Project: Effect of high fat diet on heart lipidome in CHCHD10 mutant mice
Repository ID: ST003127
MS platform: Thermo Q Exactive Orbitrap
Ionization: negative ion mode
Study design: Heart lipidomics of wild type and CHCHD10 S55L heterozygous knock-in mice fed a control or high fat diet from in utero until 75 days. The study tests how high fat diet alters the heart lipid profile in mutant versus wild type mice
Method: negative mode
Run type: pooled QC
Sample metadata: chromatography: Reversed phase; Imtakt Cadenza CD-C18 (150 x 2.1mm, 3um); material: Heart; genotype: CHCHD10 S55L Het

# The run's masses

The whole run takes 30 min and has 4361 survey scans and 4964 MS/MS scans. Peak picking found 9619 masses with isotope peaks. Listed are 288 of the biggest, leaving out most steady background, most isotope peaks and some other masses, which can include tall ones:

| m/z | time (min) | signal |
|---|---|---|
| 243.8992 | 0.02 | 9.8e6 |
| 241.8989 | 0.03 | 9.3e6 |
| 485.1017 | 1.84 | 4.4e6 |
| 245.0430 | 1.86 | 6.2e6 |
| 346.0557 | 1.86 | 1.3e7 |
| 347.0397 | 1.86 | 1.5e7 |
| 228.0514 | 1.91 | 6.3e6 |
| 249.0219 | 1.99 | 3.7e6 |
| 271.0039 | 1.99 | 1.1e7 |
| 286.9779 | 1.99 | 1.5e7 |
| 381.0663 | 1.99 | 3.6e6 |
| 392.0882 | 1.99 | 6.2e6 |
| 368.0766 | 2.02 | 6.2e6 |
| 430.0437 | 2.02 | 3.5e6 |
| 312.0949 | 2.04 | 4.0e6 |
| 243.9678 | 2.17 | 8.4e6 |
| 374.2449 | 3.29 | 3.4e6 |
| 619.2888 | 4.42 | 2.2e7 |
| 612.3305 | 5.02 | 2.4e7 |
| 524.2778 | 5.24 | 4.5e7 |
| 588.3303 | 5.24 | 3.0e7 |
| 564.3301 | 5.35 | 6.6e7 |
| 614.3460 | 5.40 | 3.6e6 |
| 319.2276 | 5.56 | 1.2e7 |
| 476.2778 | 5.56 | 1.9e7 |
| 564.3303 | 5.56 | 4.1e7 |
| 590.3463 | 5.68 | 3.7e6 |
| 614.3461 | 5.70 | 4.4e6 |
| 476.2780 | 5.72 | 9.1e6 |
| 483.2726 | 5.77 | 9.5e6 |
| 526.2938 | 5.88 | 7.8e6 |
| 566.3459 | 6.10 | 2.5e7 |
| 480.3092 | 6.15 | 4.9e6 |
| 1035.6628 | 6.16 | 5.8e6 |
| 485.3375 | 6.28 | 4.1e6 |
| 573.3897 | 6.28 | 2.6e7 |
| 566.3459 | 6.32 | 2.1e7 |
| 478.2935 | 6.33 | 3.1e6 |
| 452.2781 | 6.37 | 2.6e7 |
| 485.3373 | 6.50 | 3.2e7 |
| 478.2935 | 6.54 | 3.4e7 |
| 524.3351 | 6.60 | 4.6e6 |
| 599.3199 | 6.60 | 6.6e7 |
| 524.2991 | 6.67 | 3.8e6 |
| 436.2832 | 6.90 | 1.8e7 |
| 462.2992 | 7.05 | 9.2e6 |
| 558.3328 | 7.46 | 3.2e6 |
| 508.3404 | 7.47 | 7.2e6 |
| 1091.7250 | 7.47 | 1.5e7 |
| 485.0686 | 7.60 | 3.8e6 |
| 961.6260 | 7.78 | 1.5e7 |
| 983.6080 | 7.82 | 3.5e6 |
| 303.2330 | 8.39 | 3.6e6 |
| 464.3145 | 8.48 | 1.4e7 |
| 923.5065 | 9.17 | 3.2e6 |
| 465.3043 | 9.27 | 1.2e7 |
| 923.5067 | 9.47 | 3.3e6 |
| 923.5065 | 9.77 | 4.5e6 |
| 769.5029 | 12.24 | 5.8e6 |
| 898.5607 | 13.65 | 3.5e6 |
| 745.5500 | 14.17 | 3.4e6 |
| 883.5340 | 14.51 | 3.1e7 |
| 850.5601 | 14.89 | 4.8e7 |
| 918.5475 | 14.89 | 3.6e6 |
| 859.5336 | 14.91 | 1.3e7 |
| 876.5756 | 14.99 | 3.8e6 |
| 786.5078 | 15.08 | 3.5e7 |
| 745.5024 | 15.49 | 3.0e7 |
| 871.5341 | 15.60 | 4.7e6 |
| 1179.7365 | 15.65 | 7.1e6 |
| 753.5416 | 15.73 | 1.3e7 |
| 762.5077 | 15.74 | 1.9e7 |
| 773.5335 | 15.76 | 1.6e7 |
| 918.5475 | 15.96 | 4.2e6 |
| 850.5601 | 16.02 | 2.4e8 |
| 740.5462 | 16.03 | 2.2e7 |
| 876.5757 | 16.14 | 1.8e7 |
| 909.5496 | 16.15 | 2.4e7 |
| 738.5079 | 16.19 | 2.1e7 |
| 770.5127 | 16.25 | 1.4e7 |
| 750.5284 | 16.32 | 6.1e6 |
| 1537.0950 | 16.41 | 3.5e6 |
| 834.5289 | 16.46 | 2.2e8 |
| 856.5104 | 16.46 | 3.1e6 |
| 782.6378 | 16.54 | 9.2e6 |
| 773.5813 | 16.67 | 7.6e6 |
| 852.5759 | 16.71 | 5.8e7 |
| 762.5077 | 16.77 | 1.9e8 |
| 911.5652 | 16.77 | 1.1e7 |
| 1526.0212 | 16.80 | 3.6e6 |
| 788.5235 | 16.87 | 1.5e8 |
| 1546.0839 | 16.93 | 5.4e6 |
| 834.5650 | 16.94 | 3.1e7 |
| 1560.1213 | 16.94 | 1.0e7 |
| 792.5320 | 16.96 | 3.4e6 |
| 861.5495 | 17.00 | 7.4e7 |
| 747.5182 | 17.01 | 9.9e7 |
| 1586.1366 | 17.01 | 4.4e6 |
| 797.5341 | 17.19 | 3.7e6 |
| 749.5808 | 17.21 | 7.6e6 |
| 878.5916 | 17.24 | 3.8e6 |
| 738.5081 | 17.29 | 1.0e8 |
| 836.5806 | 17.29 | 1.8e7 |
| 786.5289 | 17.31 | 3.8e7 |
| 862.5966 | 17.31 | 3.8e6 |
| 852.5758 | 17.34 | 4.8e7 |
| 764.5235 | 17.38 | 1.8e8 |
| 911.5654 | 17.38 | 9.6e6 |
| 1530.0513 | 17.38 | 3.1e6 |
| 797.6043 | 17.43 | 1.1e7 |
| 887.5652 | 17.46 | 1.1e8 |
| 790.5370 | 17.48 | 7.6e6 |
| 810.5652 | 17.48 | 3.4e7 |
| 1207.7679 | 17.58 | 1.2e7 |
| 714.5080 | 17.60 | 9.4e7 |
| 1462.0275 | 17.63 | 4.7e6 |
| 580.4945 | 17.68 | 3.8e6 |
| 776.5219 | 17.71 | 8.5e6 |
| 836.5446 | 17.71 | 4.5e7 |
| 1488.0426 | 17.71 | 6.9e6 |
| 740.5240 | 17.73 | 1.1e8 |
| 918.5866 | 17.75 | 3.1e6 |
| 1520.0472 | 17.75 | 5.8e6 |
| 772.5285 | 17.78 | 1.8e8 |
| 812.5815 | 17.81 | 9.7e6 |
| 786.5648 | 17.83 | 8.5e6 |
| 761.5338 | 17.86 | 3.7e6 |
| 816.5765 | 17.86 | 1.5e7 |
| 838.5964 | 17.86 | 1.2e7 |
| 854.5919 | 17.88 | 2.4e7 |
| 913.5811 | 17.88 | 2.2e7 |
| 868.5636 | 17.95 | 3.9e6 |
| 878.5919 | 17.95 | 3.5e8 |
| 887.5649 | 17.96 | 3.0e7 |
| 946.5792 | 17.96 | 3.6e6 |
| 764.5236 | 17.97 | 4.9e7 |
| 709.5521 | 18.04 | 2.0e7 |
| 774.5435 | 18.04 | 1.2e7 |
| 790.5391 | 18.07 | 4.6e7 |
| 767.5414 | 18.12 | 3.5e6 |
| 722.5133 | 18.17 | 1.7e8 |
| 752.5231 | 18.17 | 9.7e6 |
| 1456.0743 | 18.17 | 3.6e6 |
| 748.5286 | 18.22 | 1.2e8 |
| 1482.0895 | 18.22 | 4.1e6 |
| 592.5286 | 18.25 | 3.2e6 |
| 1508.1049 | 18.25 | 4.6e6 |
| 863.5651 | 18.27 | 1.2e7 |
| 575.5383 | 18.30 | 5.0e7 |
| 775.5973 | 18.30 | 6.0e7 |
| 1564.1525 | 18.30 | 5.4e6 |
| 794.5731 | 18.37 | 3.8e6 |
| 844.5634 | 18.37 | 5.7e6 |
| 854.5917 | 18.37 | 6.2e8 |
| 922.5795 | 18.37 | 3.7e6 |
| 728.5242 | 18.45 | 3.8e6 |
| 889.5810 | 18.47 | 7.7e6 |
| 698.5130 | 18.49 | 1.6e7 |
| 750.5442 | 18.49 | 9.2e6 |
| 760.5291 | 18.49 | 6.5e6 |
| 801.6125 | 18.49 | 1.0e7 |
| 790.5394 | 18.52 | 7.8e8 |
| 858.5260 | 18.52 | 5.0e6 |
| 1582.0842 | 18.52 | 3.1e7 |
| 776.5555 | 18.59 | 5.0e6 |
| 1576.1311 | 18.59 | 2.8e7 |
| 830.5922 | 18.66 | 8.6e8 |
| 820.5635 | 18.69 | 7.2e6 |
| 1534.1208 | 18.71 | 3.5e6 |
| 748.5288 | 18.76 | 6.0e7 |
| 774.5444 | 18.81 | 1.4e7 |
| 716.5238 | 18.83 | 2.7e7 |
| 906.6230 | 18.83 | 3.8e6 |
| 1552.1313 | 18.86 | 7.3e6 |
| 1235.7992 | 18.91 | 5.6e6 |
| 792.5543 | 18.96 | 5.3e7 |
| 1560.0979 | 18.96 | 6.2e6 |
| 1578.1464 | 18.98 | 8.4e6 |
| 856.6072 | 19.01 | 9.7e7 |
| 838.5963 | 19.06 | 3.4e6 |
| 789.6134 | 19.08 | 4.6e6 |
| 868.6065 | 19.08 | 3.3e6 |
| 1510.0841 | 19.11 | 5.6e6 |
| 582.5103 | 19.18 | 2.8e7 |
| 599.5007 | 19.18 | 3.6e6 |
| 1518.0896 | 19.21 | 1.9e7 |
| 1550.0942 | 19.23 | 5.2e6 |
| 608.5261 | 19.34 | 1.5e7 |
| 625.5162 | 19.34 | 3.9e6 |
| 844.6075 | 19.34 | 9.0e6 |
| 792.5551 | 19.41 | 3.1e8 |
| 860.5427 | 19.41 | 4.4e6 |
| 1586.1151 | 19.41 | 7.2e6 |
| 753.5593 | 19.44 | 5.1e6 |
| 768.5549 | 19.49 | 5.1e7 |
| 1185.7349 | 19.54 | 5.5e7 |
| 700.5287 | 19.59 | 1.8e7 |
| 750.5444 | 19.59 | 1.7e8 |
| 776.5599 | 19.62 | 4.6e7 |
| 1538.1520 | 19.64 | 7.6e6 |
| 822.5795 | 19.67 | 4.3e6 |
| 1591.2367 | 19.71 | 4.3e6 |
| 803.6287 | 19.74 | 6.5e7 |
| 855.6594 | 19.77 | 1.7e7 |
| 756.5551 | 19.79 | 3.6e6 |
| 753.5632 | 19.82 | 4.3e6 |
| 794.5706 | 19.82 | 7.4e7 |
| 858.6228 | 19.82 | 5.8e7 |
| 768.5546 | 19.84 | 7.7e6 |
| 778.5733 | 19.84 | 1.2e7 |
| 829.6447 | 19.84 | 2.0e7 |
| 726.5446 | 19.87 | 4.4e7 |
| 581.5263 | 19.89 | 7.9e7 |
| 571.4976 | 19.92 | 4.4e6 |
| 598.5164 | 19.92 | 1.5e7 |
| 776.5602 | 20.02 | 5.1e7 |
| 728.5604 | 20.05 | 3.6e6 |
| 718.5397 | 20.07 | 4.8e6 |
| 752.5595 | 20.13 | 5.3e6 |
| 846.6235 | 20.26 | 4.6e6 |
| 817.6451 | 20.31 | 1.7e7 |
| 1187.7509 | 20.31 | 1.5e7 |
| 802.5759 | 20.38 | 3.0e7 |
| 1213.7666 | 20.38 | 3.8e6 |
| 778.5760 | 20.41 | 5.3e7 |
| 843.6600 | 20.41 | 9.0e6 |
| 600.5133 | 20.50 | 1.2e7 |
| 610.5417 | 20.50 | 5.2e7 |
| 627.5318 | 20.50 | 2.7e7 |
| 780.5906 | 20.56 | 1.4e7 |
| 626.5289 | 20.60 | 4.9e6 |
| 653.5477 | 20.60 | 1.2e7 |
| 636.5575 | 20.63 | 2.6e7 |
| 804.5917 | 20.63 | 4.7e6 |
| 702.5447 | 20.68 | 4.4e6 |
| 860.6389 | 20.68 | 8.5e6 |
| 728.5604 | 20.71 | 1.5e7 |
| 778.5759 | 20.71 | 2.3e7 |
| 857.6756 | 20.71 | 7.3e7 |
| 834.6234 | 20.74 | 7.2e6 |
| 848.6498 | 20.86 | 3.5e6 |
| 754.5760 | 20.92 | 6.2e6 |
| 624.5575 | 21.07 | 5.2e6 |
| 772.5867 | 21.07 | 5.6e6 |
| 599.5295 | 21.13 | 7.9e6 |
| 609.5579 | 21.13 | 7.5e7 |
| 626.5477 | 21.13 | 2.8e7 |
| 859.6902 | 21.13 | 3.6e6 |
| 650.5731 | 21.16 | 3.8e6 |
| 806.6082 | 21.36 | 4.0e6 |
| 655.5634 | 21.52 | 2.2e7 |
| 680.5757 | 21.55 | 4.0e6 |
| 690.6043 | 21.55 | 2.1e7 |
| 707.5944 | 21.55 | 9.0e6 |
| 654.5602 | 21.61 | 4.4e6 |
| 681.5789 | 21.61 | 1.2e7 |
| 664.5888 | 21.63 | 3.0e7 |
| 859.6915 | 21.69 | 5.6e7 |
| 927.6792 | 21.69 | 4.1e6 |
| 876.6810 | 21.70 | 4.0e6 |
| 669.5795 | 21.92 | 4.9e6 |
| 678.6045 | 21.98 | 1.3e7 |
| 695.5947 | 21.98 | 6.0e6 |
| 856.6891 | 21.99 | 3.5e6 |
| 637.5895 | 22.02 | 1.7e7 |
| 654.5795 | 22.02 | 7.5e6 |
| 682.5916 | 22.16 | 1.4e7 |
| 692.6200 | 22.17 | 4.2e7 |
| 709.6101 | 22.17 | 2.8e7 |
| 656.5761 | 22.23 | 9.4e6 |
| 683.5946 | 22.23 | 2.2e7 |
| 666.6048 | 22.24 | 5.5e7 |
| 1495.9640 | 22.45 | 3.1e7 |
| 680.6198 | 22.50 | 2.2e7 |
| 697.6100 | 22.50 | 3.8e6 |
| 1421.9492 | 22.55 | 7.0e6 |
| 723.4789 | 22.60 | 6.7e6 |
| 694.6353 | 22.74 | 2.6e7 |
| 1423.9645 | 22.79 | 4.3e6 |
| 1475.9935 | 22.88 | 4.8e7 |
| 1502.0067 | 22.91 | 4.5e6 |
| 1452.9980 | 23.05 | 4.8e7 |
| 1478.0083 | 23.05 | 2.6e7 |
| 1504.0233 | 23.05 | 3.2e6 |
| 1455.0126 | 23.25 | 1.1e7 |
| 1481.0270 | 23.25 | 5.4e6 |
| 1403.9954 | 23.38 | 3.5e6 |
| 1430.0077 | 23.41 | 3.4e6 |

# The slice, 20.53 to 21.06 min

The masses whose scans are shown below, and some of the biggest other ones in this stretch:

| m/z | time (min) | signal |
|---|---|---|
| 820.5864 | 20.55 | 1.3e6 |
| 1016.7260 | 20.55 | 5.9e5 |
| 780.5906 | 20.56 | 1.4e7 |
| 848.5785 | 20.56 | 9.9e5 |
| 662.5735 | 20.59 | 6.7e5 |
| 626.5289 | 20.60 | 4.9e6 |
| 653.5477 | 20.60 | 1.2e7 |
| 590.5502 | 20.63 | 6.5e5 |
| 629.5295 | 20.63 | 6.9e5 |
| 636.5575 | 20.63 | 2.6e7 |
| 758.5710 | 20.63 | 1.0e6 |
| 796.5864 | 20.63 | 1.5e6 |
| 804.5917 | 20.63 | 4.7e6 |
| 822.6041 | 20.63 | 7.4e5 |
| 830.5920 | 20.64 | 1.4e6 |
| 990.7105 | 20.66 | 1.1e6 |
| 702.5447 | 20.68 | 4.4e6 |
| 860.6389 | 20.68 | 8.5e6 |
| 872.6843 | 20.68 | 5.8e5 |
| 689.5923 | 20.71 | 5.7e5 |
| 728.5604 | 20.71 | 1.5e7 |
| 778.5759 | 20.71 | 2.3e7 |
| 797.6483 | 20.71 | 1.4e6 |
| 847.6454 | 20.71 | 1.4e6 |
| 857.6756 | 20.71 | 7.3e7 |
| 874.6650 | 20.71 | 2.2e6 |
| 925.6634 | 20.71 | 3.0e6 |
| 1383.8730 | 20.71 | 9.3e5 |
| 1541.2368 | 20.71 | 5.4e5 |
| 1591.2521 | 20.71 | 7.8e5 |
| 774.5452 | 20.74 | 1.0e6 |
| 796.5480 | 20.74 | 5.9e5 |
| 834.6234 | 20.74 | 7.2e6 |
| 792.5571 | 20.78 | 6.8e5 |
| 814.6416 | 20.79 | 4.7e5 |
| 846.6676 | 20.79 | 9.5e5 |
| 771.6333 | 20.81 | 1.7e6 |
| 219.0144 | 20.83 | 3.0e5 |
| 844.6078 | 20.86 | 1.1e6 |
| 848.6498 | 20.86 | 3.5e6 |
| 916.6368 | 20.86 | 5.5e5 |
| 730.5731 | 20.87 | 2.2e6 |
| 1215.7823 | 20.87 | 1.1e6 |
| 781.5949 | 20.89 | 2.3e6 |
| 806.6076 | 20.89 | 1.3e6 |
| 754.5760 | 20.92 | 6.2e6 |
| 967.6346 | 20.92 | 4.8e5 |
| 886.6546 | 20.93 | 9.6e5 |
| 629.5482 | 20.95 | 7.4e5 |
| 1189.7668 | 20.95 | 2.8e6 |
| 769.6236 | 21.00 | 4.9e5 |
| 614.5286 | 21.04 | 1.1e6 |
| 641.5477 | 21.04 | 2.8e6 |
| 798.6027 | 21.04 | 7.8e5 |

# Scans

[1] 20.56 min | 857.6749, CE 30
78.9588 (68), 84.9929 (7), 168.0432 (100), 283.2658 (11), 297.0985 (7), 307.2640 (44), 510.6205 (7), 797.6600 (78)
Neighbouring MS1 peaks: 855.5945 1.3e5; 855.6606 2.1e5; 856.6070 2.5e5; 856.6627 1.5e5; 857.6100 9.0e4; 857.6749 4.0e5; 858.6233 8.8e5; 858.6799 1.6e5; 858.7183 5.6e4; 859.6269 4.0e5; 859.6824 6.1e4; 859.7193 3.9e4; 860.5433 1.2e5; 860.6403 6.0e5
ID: Assigned ions: 168.0432 C4H11NO4P-, 78.9588 O3P-. Lipid SM 42:2;O2 (C47H93N2O6P, [M+HCOO]-); chains and positions are not fixed. Confidence 0.97.

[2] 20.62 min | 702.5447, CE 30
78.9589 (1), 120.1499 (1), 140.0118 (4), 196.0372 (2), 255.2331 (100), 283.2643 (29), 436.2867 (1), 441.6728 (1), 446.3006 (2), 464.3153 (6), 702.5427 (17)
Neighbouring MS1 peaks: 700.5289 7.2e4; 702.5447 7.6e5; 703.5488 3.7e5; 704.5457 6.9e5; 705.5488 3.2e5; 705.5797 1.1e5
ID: Assigned ions: 464.3153 C23H47NO6P-, 283.2643 C18H35O2-, 255.2331 C16H31O2-, 140.0118 C2H7NO4P-. The ion is C39H77NO7P-. Confidence 0.99.

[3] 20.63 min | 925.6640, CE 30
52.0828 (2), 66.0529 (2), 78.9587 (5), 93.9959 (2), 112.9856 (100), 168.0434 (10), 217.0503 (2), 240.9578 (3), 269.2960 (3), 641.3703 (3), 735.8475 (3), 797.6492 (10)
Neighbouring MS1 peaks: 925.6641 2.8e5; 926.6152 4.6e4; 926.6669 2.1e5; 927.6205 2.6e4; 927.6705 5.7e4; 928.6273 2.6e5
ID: Appears at about the same time as scan 1, and together they fit one molecule, C47H93N2O6P, as [M+HCOO]- there and [M+HCOO+HCOONa]- here. That would make the ion C49H95N2NaO10P-.

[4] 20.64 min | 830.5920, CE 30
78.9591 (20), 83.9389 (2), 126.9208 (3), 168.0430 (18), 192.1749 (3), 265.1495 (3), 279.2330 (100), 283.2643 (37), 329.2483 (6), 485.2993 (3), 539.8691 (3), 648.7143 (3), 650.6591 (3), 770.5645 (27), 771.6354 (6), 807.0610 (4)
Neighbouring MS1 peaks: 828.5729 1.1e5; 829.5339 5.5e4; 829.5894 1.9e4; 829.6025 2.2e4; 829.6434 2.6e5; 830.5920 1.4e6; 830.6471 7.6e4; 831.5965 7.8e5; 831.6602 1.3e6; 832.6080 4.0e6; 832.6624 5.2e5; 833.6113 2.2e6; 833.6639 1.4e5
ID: Fragments: 283.2643 C18H35O2-, 279.2330 C18H31O2-. Likely formula C44H84NO8P ([M+HCOO]-, ion C45H85NO10P-). Confidence 0.98. Class: Glycerophospholipids.

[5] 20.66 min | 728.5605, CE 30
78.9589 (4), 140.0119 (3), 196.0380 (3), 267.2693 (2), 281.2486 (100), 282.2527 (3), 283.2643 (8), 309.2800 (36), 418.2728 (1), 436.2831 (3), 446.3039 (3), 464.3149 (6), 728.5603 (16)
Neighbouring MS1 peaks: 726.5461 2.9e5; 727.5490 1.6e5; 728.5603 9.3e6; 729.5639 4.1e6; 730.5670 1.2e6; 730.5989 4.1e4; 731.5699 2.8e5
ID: Diagnostic: 281.2486 fatty acyl carboxylate 18:1. PE O-36:2, C41H80NO7P, [M-H]- (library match).

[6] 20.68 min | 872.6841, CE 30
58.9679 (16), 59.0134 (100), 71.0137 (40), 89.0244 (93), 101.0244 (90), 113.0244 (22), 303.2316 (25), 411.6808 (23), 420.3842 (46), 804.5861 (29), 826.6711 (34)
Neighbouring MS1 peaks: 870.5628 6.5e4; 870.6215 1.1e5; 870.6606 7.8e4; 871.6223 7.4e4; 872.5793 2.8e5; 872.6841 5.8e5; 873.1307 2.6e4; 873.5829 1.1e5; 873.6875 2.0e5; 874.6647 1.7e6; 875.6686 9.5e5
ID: Assigned product ions: 420.3842 C27H50NO2-, 113.0244 C5H5O3-, 101.0244 C4H5O3-, 89.0244 C3H5O3-, 71.0137 C3H3O2-, 59.0134 C2H3O2-. Likely formula C48H93NO9 ([M+HCOO]-, ion C49H94NO11-). Confidence 0.81.

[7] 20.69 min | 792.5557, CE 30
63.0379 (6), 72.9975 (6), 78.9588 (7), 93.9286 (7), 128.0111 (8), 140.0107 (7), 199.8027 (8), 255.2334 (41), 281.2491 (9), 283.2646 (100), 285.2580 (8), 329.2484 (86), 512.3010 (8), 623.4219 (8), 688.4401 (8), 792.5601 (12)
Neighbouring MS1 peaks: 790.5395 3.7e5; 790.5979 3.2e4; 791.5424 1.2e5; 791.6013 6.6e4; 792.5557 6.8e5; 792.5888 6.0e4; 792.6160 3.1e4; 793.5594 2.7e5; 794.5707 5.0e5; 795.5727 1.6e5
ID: Assigned ions: 329.2484 C22H33O2-, 285.2580 C21H33-, 283.2646 C18H35O2-, 281.2491 C18H33O2-, 255.2334 C16H31O2-, 128.0111 CH7NO4P-. [M-H]- of PE 18:0_22:5, C45H80NO8P (rule-based lipid annotation). Double-bond positions are not determined.

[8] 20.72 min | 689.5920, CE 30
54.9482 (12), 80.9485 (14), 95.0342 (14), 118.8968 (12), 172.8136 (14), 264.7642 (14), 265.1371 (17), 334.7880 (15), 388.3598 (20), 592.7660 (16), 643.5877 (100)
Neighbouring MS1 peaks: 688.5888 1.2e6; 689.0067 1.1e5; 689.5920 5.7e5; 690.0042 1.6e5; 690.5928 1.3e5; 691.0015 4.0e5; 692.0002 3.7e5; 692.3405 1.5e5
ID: Likely inorganic or metal-containing ion. Confidence 0.65.

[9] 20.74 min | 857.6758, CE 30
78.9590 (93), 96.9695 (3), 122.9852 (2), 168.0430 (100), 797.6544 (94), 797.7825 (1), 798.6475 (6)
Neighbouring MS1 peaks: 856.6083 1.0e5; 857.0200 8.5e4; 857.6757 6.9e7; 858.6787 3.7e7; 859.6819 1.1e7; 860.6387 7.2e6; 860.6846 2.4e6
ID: Assigned product ions: 797.6544 C46H90N2O6P-, 168.0430 C4H11NO4P-, 78.9590 O3P-. sphingomyelin; SM 42:2;O2; C47H93N2O6P; [M+HCOO]-.

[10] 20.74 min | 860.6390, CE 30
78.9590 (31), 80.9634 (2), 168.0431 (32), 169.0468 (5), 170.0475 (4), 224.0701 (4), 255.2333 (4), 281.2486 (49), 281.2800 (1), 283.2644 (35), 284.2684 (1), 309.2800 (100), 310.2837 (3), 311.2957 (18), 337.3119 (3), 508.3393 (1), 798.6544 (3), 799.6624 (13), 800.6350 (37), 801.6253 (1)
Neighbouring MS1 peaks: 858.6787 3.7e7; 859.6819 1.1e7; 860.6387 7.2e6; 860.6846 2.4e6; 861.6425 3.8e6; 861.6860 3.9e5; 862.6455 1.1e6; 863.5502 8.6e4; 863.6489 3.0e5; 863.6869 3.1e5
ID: The ion is C47H91NO10P-. Confidence 0.97. Class: Glycerophospholipids.

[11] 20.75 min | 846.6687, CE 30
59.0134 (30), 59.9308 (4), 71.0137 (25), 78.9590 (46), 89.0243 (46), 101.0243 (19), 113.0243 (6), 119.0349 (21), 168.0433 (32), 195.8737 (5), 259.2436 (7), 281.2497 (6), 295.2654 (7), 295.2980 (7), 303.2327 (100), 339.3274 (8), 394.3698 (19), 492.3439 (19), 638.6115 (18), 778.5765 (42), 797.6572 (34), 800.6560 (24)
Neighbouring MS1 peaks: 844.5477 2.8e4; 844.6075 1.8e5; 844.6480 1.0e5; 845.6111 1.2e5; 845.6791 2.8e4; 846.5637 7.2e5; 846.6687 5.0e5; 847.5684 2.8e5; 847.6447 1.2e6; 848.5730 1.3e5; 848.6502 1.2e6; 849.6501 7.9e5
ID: Tentative composition C47H92NO11-. A better scan would help confirm this. Confidence 0.78. The spectrum may be mixed.

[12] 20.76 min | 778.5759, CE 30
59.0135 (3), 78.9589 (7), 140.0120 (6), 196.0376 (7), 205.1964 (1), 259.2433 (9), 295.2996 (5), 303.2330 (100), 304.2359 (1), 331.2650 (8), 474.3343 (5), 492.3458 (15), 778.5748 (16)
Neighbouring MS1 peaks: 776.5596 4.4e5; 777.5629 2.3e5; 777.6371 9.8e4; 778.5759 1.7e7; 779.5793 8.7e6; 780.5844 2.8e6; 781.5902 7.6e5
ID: Peaks explained: 492.3458 C25H51NO6P-, 303.2330 C20H31O2-, 259.2433 C19H31-. The ion is C45H81NO7P-. Confidence 1.00. Class: Glycerophospholipids.

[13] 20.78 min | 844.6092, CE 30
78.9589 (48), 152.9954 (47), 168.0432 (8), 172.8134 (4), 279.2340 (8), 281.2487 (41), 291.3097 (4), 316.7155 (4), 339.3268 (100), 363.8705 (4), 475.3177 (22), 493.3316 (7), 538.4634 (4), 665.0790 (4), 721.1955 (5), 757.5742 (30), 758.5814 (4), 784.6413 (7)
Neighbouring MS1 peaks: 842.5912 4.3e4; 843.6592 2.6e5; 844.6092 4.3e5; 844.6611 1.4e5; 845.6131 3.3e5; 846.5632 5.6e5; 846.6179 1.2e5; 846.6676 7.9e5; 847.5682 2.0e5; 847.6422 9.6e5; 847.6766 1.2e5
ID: Assigned ions: 339.3268 C22H43O2-, 281.2487 C18H33O2-, 152.9954 C3H6O5P-, 78.9589 O3P-. Level 3: PS 18:1_22:0 | C46H88NO10P | [M-H]-.

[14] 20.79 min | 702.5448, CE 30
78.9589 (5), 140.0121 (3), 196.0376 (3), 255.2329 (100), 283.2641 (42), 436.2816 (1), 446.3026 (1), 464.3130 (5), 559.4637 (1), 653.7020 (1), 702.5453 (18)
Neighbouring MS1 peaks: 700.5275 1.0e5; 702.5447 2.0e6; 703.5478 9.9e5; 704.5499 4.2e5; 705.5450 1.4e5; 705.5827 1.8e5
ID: Assigned ions: 283.2641 C18H35O2-, 255.2329 C16H31O2-, 78.9589 O3P-. Likely formula C39H78NO7P ([M-H]-, ion C39H77NO7P-). Confidence 0.98. Class: Glycerophospholipids.

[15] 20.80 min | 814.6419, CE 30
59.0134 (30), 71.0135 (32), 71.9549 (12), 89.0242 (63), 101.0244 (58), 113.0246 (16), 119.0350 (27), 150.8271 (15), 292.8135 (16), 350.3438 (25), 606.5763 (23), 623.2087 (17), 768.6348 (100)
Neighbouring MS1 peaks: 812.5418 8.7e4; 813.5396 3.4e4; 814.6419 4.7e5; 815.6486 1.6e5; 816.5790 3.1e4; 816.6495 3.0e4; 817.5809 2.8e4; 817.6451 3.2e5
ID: Fragments: 768.6348 C45H86NO8-, 119.0350 C4H7O4-, 101.0244 C4H5O3-, 89.0242 C3H5O3-, 71.0135 C3H3O2-, 59.0134 C2H3O2-. The ion is C46H88NO10-. Confidence 0.95.

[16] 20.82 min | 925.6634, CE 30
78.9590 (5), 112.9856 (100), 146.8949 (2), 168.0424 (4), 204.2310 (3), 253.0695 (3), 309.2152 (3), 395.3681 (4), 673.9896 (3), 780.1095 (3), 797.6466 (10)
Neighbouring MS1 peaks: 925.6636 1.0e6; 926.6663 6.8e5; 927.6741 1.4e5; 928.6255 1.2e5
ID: This mass peaks at the same time as that of scan 1, and together they fit one molecule, C47H93N2O6P, as [M+HCOO]- there and [M+HCOO+HCOONa]- here. That would make the ion C49H95N2NaO10P-.

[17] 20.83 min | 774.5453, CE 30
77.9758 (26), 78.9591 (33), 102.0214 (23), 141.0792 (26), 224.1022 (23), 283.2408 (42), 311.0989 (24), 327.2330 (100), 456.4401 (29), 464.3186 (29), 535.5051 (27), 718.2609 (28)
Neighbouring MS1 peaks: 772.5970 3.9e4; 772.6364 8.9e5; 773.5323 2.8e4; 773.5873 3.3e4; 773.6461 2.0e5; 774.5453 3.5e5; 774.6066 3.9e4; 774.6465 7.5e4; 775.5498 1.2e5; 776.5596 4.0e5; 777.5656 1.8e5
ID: Fragment formulas: 327.2330 C22H31O2-, 78.9591 O3P-. Lipid PE O-40:7 (C45H78NO7P, [M-H]-); chains and positions are not fixed. Confidence 1.00.

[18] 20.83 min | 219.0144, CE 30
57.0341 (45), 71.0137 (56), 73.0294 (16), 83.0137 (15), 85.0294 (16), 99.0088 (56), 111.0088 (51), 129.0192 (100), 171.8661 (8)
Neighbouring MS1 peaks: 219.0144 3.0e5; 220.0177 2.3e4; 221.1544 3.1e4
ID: Assigned ions: 129.0192 C5H5O4-, 99.0088 C4H3O3-, 71.0137 C3H3O2-. The ion is C7H7O8-. Confidence 0.99.

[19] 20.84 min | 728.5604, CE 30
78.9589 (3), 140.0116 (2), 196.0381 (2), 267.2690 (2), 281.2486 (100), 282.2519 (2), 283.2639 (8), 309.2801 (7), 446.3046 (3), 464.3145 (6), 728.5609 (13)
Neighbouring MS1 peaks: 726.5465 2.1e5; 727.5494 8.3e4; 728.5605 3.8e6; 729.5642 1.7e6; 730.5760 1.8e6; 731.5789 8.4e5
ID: Fragments: 309.2801 C20H37O2-, 283.2639 C18H35O2-, 281.2486 C18H33O2-. Likely formula C41H80NO7P ([M-H]-, ion C41H79NO7P-). Confidence 0.99. Class: Glycerophospholipids.

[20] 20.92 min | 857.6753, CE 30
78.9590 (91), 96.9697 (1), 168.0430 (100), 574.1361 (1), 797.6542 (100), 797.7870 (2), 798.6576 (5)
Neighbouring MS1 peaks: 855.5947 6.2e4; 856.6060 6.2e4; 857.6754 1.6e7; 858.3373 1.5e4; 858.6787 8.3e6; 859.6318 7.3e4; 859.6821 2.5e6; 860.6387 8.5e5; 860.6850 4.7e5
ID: Assigned ions: 797.6542 C46H90N2O6P-, 168.0430 C4H11NO4P-, 78.9590 O3P-. Fragments are those of a sphingomyelin. Mass fits SM 42:2;O2, C47H93N2O6P, as [M+HCOO]-.

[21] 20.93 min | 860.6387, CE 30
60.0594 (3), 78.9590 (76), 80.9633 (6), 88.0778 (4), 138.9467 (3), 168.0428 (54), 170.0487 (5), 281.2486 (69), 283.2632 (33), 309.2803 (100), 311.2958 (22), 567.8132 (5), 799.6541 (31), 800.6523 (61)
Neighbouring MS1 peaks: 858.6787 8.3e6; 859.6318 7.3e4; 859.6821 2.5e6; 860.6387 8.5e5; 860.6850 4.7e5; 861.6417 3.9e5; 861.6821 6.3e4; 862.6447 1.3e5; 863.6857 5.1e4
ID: Fragment formulas: 311.2958 C20H39O2-, 309.2803 C20H37O2-, 281.2486 C18H33O2-, 168.0428 C4H11NO4P-, 78.9590 O3P-. Lipid PC 38:1 (C46H90NO8P, [M+HCOO]-); chains and positions are not fixed. Confidence 0.95.

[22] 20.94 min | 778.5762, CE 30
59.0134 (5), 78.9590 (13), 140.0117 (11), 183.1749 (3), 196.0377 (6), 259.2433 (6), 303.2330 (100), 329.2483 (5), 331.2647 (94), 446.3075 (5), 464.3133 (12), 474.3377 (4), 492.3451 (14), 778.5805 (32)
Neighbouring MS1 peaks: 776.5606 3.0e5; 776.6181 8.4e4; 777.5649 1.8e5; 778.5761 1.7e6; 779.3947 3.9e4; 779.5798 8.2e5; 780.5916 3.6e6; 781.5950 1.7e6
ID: Fragment formulas: 492.3451 C25H51NO6P-, 331.2647 C22H35O2-, 303.2330 C20H31O2-. Likely formula C45H82NO7P ([M-H]-, ion C45H81NO7P-). Confidence 0.95.

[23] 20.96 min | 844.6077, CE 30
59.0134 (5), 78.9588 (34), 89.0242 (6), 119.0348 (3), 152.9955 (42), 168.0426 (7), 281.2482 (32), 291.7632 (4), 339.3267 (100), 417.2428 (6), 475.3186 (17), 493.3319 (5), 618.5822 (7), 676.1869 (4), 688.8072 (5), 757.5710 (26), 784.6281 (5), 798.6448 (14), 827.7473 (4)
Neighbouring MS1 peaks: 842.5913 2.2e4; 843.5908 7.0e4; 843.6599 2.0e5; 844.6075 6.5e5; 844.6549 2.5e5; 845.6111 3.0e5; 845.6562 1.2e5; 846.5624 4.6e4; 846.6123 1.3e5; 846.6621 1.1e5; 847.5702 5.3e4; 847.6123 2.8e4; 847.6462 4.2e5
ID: Peaks explained: 339.3267 C22H43O2-, 281.2482 C18H33O2-, 152.9955 C3H6O5P-, 78.9588 O3P-. The fragments point to phosphatidylserine: PS 18:1_22:0, C46H88NO10P, [M-H]-.

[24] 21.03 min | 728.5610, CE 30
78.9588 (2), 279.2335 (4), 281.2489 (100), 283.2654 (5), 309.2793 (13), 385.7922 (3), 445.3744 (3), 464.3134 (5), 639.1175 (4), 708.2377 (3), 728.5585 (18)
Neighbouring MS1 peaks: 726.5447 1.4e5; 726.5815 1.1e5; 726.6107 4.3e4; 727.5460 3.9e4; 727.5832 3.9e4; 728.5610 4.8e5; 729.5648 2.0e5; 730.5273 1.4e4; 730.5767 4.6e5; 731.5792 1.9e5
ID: Assigned product ions: 464.3134 C23H47NO6P-, 309.2793 C20H37O2-, 281.2489 C18H33O2-, 279.2335 C18H31O2-. Likely formula C41H80NO7P ([M-H]-, ion C41H79NO7P-). Confidence 0.97. Class: Glycerophospholipids.

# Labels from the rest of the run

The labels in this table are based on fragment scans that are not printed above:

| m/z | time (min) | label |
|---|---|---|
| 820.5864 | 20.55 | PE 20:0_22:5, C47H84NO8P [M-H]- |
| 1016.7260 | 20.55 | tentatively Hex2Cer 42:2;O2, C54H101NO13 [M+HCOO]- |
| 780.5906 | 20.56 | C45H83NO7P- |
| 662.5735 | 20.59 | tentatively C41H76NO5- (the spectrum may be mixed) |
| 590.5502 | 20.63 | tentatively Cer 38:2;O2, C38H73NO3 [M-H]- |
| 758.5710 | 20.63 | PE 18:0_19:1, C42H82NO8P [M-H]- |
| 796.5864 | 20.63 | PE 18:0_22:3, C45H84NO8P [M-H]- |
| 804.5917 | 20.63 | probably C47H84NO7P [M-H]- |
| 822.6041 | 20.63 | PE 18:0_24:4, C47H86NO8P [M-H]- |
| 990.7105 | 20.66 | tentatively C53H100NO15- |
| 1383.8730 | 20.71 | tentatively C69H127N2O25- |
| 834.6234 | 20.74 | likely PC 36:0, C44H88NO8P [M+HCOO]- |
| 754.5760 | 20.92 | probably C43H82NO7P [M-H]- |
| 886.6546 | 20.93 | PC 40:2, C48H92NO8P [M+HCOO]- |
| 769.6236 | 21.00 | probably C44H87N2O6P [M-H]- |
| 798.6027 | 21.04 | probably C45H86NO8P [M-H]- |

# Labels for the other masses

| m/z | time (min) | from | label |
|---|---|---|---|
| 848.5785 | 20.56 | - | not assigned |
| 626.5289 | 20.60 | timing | probably [M+Cl]- of the molecule that gives 590.5502 (tentatively Cer 38:2;O2) |
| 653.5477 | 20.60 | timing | probably [M+NO3]- of the molecule that gives 590.5502 (tentatively Cer 38:2;O2) |
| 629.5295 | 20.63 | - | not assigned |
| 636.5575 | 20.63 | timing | probably [M+HCOO]- of the molecule that gives 590.5502 (tentatively Cer 38:2;O2) |
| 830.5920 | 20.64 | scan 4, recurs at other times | probably C44H84NO8P [M+HCOO]- (perhaps background, or a peak's tail) |
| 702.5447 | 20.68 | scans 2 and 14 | probably C39H78NO7P [M-H]- |
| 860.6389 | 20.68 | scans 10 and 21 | PC 38:1, C46H90NO8P [M+HCOO]- |
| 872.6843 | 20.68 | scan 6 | probably C48H93NO9 [M+HCOO]- |
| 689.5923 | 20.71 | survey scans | probably an isotope peak of 688.5887 |
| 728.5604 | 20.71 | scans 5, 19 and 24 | putatively PE O-36:2, C41H80NO7P [M-H]- |
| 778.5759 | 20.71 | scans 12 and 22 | probably C45H82NO7P [M-H]- |
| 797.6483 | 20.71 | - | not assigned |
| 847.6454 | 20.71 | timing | probably [M+Cl]- of the molecule that gives 857.6756 (SM 42:2;O2) |
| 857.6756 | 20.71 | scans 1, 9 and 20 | SM 42:2;O2, C47H93N2O6P [M+HCOO]- |
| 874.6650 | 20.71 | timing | probably [M+NO3]- of the molecule that gives 857.6756 (SM 42:2;O2) |
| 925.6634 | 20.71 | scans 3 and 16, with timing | probably [M+HCOO+HCOONa]- of the molecule that gives 857.6756 (SM 42:2;O2) |
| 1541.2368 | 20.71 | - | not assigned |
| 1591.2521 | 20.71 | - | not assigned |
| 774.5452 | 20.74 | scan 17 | PE O-40:7, C45H78NO7P [M-H]- |
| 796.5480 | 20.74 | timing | probably [M-H+HCOONa]- of the molecule that gives 728.5604 (putatively PE O-36:2) |
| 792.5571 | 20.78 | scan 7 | PE 18:0_22:5, C45H80NO8P [M-H]- |
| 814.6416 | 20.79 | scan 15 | C46H88NO10- |
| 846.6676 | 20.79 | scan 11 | tentatively C47H92NO11- (the spectrum may be mixed) |
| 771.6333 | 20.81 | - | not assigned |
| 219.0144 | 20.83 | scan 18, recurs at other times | C7H7O8- (perhaps background, or a peak's tail) |
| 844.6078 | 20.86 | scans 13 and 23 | PS 18:1_22:0, C46H88NO10P [M-H]- |
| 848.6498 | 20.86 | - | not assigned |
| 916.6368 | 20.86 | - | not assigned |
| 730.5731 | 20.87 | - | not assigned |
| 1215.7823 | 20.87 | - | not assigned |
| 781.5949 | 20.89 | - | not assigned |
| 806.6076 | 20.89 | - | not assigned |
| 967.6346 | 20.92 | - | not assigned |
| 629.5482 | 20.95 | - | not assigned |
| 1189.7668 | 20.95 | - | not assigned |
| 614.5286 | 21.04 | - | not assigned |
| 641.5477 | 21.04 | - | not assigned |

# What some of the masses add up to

- At 20.63 min, 4 masses probably come from one molecule, tentatively Cer 38:2;O2 (C38H73NO3): 590.5502 [M-H]-, 636.5575 [M+HCOO]-, 626.5289 [M+Cl]- and 653.5477 [M+NO3]-.
- At 20.71 min, 4 masses probably come from one molecule, SM 42:2;O2 (C47H93N2O6P): 857.6756 [M+HCOO]-, 847.6454 [M+Cl]-, 874.6650 [M+NO3]- and 925.6634 [M+HCOO+HCOONa]-.
- At 20.71 min, 2 masses probably come from one molecule, putatively PE O-36:2 (C41H80NO7P): 728.5604 [M-H]- and 796.5480 [M-H+HCOONa]-.